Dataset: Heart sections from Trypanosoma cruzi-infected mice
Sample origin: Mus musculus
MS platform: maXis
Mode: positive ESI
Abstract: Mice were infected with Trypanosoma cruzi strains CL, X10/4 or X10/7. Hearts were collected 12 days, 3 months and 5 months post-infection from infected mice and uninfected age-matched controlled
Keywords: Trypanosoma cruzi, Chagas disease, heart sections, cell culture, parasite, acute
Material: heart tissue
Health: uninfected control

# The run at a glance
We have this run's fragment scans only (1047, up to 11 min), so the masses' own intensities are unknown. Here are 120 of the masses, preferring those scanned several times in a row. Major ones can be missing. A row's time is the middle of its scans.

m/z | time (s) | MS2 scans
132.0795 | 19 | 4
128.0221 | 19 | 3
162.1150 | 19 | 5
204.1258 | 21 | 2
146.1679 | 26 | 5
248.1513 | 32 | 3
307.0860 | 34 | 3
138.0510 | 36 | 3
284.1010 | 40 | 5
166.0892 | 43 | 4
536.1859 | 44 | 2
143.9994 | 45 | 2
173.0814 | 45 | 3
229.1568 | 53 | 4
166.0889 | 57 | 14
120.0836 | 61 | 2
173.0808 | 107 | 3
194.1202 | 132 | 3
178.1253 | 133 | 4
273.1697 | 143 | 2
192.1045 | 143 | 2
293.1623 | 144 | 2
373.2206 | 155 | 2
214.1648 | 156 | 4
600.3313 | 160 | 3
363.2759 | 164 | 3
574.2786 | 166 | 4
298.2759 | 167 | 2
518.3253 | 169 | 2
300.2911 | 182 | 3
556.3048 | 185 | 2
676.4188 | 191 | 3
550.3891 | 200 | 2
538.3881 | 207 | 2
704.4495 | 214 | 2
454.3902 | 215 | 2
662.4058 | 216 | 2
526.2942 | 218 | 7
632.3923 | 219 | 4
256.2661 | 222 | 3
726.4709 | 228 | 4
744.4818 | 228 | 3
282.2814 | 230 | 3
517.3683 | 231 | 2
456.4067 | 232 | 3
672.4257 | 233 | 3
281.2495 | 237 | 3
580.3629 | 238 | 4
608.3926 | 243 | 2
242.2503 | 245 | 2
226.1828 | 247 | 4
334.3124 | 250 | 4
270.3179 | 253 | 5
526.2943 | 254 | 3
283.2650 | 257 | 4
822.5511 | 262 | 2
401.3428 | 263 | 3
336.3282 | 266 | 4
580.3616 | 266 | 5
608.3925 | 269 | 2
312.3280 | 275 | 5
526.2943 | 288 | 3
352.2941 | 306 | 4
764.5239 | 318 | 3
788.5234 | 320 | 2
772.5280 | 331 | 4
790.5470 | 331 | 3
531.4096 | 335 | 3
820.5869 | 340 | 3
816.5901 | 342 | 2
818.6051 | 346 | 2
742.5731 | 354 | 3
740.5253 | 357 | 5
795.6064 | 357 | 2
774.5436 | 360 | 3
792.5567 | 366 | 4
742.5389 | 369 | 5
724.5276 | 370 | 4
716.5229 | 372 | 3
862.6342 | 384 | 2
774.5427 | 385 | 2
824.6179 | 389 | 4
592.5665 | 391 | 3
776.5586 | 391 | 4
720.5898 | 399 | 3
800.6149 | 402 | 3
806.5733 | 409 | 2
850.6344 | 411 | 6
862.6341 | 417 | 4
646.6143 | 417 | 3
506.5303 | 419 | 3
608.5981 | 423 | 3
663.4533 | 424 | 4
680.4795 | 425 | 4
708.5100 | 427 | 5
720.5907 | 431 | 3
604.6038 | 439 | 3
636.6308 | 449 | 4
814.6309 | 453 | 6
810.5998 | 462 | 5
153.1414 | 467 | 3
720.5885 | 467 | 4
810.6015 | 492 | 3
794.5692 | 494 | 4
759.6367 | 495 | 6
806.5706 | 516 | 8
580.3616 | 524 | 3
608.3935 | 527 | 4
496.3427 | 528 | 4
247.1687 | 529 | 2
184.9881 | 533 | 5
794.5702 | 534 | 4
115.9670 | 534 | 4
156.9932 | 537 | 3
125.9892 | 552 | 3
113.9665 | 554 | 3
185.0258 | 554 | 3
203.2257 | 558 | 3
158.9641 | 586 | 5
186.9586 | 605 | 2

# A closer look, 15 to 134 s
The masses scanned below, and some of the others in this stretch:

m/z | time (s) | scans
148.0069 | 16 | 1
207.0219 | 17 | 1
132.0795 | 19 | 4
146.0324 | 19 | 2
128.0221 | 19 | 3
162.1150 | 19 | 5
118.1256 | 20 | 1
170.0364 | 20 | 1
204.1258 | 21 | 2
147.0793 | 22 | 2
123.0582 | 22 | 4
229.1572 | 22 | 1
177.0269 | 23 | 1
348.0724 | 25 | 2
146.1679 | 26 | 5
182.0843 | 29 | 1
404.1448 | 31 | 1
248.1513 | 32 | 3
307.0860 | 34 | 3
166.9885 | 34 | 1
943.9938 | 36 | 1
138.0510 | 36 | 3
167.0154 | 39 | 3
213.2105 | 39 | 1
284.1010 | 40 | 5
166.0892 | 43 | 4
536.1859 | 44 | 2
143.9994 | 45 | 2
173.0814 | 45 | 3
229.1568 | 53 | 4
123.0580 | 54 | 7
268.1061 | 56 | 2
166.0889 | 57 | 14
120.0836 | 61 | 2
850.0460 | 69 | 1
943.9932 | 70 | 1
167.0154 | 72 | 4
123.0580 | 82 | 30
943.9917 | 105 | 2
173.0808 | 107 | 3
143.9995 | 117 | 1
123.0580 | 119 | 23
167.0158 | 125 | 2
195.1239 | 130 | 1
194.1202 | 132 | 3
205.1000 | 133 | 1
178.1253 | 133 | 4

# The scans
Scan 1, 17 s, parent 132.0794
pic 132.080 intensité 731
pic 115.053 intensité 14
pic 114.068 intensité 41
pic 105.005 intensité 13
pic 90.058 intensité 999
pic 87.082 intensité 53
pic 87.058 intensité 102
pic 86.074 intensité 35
Neutral losses: CH3NO to 87.058. Fragments with one fitting formula: 87.082 C5H11O+. No formula scored well. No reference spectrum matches.

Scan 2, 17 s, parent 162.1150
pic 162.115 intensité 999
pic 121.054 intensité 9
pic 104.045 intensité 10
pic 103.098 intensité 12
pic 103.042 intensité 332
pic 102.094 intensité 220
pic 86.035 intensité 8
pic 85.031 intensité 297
Neutral losses: C3H9N to 103.042, C2H4O2 to 102.094. No formula scored well. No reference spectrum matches.

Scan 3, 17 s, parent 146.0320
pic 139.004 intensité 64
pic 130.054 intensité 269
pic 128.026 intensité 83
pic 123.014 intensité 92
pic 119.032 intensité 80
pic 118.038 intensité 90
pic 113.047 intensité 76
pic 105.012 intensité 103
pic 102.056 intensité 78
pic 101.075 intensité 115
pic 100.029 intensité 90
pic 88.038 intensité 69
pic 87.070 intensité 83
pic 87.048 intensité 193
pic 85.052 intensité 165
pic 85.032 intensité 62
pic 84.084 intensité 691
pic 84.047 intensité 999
Fragments with one fitting formula: 88.038 C3H6NO2+. No formula scored well. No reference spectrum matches.

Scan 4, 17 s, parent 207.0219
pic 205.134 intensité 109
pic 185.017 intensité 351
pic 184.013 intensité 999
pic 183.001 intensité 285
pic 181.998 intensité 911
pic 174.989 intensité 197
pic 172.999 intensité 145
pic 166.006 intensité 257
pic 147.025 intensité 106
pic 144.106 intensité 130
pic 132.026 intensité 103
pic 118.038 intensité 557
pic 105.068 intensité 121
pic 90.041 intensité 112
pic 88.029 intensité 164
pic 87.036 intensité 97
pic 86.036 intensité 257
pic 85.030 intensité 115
No formula scored well. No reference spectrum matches.

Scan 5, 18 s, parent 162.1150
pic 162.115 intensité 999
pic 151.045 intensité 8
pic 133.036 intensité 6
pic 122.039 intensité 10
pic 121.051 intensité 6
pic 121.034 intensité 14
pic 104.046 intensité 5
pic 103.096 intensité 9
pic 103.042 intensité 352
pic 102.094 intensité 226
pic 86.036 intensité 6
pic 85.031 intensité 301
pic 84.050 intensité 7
Neutral losses: C3H9N to 103.042, C2H4O2 to 102.094. No formula scored well. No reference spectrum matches.

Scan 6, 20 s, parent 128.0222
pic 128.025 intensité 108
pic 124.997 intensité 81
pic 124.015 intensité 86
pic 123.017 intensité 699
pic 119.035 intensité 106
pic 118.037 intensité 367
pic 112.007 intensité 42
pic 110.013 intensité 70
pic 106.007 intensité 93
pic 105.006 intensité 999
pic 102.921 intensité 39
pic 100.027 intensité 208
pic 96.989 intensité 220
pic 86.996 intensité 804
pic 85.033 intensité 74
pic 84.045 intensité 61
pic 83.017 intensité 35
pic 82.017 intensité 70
Neutral losses: CO to 100.027. No formula scored well. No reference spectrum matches.

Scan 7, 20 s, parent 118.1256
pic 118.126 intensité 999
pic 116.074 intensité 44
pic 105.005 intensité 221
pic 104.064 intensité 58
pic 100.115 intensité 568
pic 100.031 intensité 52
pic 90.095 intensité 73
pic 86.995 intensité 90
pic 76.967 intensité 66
Neutral losses: H2O to 100.115, C2H4 to 90.095. No formula scored well. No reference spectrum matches.

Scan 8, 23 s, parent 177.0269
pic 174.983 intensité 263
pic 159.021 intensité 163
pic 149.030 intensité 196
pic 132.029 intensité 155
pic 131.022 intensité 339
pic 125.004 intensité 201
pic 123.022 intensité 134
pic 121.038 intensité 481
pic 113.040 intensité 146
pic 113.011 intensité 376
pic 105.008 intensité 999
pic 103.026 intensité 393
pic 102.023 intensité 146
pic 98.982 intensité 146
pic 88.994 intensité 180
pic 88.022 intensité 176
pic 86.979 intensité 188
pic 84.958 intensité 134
Ion formula probably C6H6N2NaO3+. (p = 0.66).
Assigned peaks:
m/z 131.022 C5H4N2NaO+
m/z 121.038 C4H6N2NaO+
m/z 103.026 C4H4N2Na+

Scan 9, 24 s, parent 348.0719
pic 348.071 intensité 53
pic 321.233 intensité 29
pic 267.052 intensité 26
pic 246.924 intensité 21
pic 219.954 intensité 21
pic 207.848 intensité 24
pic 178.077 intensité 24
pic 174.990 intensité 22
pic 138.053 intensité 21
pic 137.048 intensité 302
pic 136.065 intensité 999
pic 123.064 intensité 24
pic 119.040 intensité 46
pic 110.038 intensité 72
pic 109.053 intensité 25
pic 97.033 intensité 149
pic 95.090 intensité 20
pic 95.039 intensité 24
[M+H]+ of C10H14N5O7P; probably adenosine 5'-monophosphate, Nc1ncnc2c1ncn2C1OC(COP(=O)(O)O)C(O)C1O or a near isomer. (p = 0.88).
Possible structures for C10H14N5O7P [M+H]+ (probability):
adenosine 5'-monophosphate, Nc1ncnc2c1ncn2C1OC(COP(=O)(O)O)C(O)C1O: 36%
2'-Adenylic acid, Nc1ncnc2c1ncn2C1OC(CO)C(O)C1OP(=O)(O)O: 11%
N=c1ncn(C2OC(COP(=O)(O)O)C(O)C2O)c2nc[nH]c12: 5%
3'-AMP, Nc1ncnc2c1ncn2C1OC(CO)C(OP(=O)(O)O)C1O: 4%
Alpha-adenosine monophosphate, Nc1ncnc2ncn(C3OC(COP(=O)(O)O)C(O)C3O)c12: 4%
other: 40%

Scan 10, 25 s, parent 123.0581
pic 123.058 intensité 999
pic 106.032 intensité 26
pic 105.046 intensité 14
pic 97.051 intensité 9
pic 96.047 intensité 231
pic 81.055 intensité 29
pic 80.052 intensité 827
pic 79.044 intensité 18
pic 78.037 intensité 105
Neutral losses: HCN to 96.047, HNCO to 80.052, CH3NO to 78.037. No formula scored well. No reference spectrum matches.

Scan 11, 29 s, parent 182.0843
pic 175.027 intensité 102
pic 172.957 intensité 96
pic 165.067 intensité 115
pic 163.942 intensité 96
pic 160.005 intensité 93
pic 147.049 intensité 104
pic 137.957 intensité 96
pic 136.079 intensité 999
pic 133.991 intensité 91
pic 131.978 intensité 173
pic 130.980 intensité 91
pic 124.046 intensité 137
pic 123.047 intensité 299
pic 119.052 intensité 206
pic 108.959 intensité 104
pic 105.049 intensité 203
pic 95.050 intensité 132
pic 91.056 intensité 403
Ion formula probably C6H16NO3S+. (p = 0.56).
Assigned peaks:
m/z 147.049 C6H11O2S+
m/z 136.079 C5H14NOS+
m/z 123.047 C4H11O2S+
m/z 119.052 C5H11OS+
m/z 95.050 C6H7O+
m/z 91.056 C4H11S+

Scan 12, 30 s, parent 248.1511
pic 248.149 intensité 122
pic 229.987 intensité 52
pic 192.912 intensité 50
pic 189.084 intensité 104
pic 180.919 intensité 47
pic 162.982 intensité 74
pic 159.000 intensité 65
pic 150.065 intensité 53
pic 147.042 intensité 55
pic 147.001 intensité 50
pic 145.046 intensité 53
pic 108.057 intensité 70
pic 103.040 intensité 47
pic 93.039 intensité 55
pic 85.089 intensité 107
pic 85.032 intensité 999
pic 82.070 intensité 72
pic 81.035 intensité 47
Ion formula C11H22NO5+; adduct and structure open. This scan alone may not settle the call. Some main peaks are unassigned, so the spectrum may be mixed.

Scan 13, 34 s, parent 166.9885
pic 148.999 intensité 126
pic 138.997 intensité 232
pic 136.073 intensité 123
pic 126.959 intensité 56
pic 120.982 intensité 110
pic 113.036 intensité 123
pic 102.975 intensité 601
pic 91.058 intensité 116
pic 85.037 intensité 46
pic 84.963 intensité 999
Reads as inorganic or metal-containing ion. (p = 0.80)

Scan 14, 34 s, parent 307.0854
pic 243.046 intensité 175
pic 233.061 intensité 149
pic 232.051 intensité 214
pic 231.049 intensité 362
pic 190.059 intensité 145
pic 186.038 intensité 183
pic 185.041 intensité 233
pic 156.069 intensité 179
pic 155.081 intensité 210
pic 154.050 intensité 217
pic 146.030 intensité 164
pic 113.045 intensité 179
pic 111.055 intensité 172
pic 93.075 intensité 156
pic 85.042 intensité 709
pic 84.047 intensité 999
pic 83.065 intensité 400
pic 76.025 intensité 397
No formula scored well. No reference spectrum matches.

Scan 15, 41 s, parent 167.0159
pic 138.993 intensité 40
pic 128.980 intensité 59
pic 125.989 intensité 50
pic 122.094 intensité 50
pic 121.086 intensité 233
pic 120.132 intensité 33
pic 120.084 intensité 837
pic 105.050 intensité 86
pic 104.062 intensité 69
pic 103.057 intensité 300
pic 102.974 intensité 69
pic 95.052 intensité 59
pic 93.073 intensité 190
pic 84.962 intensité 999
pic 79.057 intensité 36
Reads as inorganic or metal-containing ion. This scan alone may not settle the call. (p = 0.73)

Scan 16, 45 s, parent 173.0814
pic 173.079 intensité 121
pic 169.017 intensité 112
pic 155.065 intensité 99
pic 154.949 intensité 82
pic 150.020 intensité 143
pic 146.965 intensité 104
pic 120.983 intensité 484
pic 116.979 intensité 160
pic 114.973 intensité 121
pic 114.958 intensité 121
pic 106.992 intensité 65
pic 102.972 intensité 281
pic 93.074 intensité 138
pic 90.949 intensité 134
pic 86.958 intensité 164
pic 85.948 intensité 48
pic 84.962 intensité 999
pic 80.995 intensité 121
Ion formula probably C8H13O4+. This scan alone may not settle the call. Some main peaks are unassigned, so the spectrum may be mixed.

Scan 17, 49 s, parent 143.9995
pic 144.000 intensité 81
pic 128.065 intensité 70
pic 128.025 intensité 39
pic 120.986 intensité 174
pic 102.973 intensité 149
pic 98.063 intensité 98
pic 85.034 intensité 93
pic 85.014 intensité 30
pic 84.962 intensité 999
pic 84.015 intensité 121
Reads as inorganic or metal-containing ion. (p = 0.80)

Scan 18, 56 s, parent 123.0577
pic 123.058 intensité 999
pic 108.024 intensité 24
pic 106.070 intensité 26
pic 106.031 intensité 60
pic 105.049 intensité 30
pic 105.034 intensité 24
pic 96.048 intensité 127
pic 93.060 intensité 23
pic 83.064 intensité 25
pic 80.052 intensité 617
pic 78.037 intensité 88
Neutral losses: HCN to 96.048, HNCO to 80.052, CH3NO to 78.037. No formula scored well. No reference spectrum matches.

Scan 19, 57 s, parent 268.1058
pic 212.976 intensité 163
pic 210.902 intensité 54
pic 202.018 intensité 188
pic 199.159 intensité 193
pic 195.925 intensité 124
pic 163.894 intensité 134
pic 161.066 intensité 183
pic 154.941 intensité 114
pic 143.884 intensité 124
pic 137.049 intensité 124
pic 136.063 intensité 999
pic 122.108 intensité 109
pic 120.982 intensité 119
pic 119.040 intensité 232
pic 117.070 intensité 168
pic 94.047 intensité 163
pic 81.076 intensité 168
Tentatively Adenosine, Nc1ncnc2c1ncn2C1OC(CO)C(O)C1O or a related isomer (C10H13N5O4, [M+H]+).

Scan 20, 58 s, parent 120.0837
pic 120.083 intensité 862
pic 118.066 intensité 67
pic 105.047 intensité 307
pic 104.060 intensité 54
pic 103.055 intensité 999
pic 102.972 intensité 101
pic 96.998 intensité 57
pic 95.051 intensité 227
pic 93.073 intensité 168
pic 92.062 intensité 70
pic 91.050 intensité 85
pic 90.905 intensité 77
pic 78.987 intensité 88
Neutral losses: HCN to 93.073. Fragments with one fitting formula: 118.066 C8H8N+, 103.055 C8H7+. No formula scored well. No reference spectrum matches.

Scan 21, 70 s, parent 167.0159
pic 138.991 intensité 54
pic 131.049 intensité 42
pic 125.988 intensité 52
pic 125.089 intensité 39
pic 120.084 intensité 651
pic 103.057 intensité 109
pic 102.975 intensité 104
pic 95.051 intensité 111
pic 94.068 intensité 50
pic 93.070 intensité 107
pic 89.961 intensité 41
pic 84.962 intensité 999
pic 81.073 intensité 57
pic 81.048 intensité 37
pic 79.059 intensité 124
Likely iron adduct ion: FeC7H11O+. This scan alone may not settle the call. (p = 0.78)

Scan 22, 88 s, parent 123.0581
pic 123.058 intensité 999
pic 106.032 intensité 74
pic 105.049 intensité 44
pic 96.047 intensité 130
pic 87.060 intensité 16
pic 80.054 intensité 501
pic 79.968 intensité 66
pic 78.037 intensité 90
Neutral losses: NH3 to 106.032, HCN to 96.047, HNCO to 80.054, CH3NO to 78.037. No formula scored well. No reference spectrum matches.

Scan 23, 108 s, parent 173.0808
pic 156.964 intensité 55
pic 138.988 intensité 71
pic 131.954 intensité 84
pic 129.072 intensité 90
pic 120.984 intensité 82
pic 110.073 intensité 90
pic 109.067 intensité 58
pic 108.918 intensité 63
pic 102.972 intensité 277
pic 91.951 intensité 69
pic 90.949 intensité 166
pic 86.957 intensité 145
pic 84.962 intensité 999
Reads as inorganic or metal-containing ion. (p = 0.80)

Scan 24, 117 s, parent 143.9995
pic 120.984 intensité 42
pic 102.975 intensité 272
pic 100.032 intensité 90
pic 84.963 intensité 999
Reads as inorganic or metal-containing ion. (p = 0.80)

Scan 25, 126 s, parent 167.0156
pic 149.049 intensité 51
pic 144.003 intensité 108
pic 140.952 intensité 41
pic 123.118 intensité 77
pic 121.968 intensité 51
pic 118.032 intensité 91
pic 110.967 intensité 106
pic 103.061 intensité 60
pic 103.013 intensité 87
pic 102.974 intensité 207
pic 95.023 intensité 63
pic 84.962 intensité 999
Reads as inorganic or metal-containing ion. (p = 0.80)

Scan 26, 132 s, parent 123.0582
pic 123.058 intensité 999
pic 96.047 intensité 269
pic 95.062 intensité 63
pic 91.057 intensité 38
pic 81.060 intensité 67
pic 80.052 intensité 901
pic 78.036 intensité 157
Neutral losses: HCN to 96.047, HNCO to 80.052. Fragments with one fitting formula: 95.062 C5H7N2+. No formula scored well. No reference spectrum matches.

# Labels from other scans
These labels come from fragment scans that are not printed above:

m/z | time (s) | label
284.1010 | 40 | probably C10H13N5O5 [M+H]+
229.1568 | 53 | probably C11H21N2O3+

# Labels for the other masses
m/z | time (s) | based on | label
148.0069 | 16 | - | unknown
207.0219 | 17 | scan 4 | unknown
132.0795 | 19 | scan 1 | unknown
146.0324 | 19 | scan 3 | unknown
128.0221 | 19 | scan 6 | unknown
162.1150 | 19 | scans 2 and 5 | unknown
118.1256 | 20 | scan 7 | unknown
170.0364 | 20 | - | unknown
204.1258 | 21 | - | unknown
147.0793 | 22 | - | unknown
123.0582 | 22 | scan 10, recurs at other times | unknown (perhaps background, or a peak's tail)
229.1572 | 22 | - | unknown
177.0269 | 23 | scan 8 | tentatively C6H6N2NaO3+
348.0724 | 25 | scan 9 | likely adenosine 5'-monophosphate or an isomer, C10H14N5O7P [M+H]+
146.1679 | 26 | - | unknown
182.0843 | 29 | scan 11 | tentatively C6H16NO3S+
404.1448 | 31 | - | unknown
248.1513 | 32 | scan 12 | probably C11H22NO5+ (the spectrum may be mixed)
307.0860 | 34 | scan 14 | unknown
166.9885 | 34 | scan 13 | probably an inorganic or metal-containing ion
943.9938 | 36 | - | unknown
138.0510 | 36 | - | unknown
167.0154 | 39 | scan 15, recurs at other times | probably an inorganic or metal-containing ion (perhaps background, or a peak's tail)
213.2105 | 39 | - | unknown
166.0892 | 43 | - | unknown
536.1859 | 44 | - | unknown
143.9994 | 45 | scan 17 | probably an inorganic or metal-containing ion
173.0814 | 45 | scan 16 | tentatively C8H13O4+ (the spectrum may be mixed)
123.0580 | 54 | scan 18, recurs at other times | unknown (perhaps background, or a peak's tail)
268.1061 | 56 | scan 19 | tentatively Adenosine or an isomer, C10H13N5O4 [M+H]+
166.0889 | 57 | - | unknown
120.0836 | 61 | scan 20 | unknown
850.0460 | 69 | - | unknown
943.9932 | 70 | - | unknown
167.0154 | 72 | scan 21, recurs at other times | probably an iron adduct ion (perhaps background, or a peak's tail)
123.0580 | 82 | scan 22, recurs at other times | unknown (perhaps background, or a peak's tail)
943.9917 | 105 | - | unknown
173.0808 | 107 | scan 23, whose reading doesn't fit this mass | unknown
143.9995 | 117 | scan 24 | probably an inorganic or metal-containing ion
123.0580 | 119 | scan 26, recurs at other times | unknown (perhaps background, or a peak's tail)
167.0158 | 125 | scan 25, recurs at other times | probably an inorganic or metal-containing ion (perhaps background, or a peak's tail)
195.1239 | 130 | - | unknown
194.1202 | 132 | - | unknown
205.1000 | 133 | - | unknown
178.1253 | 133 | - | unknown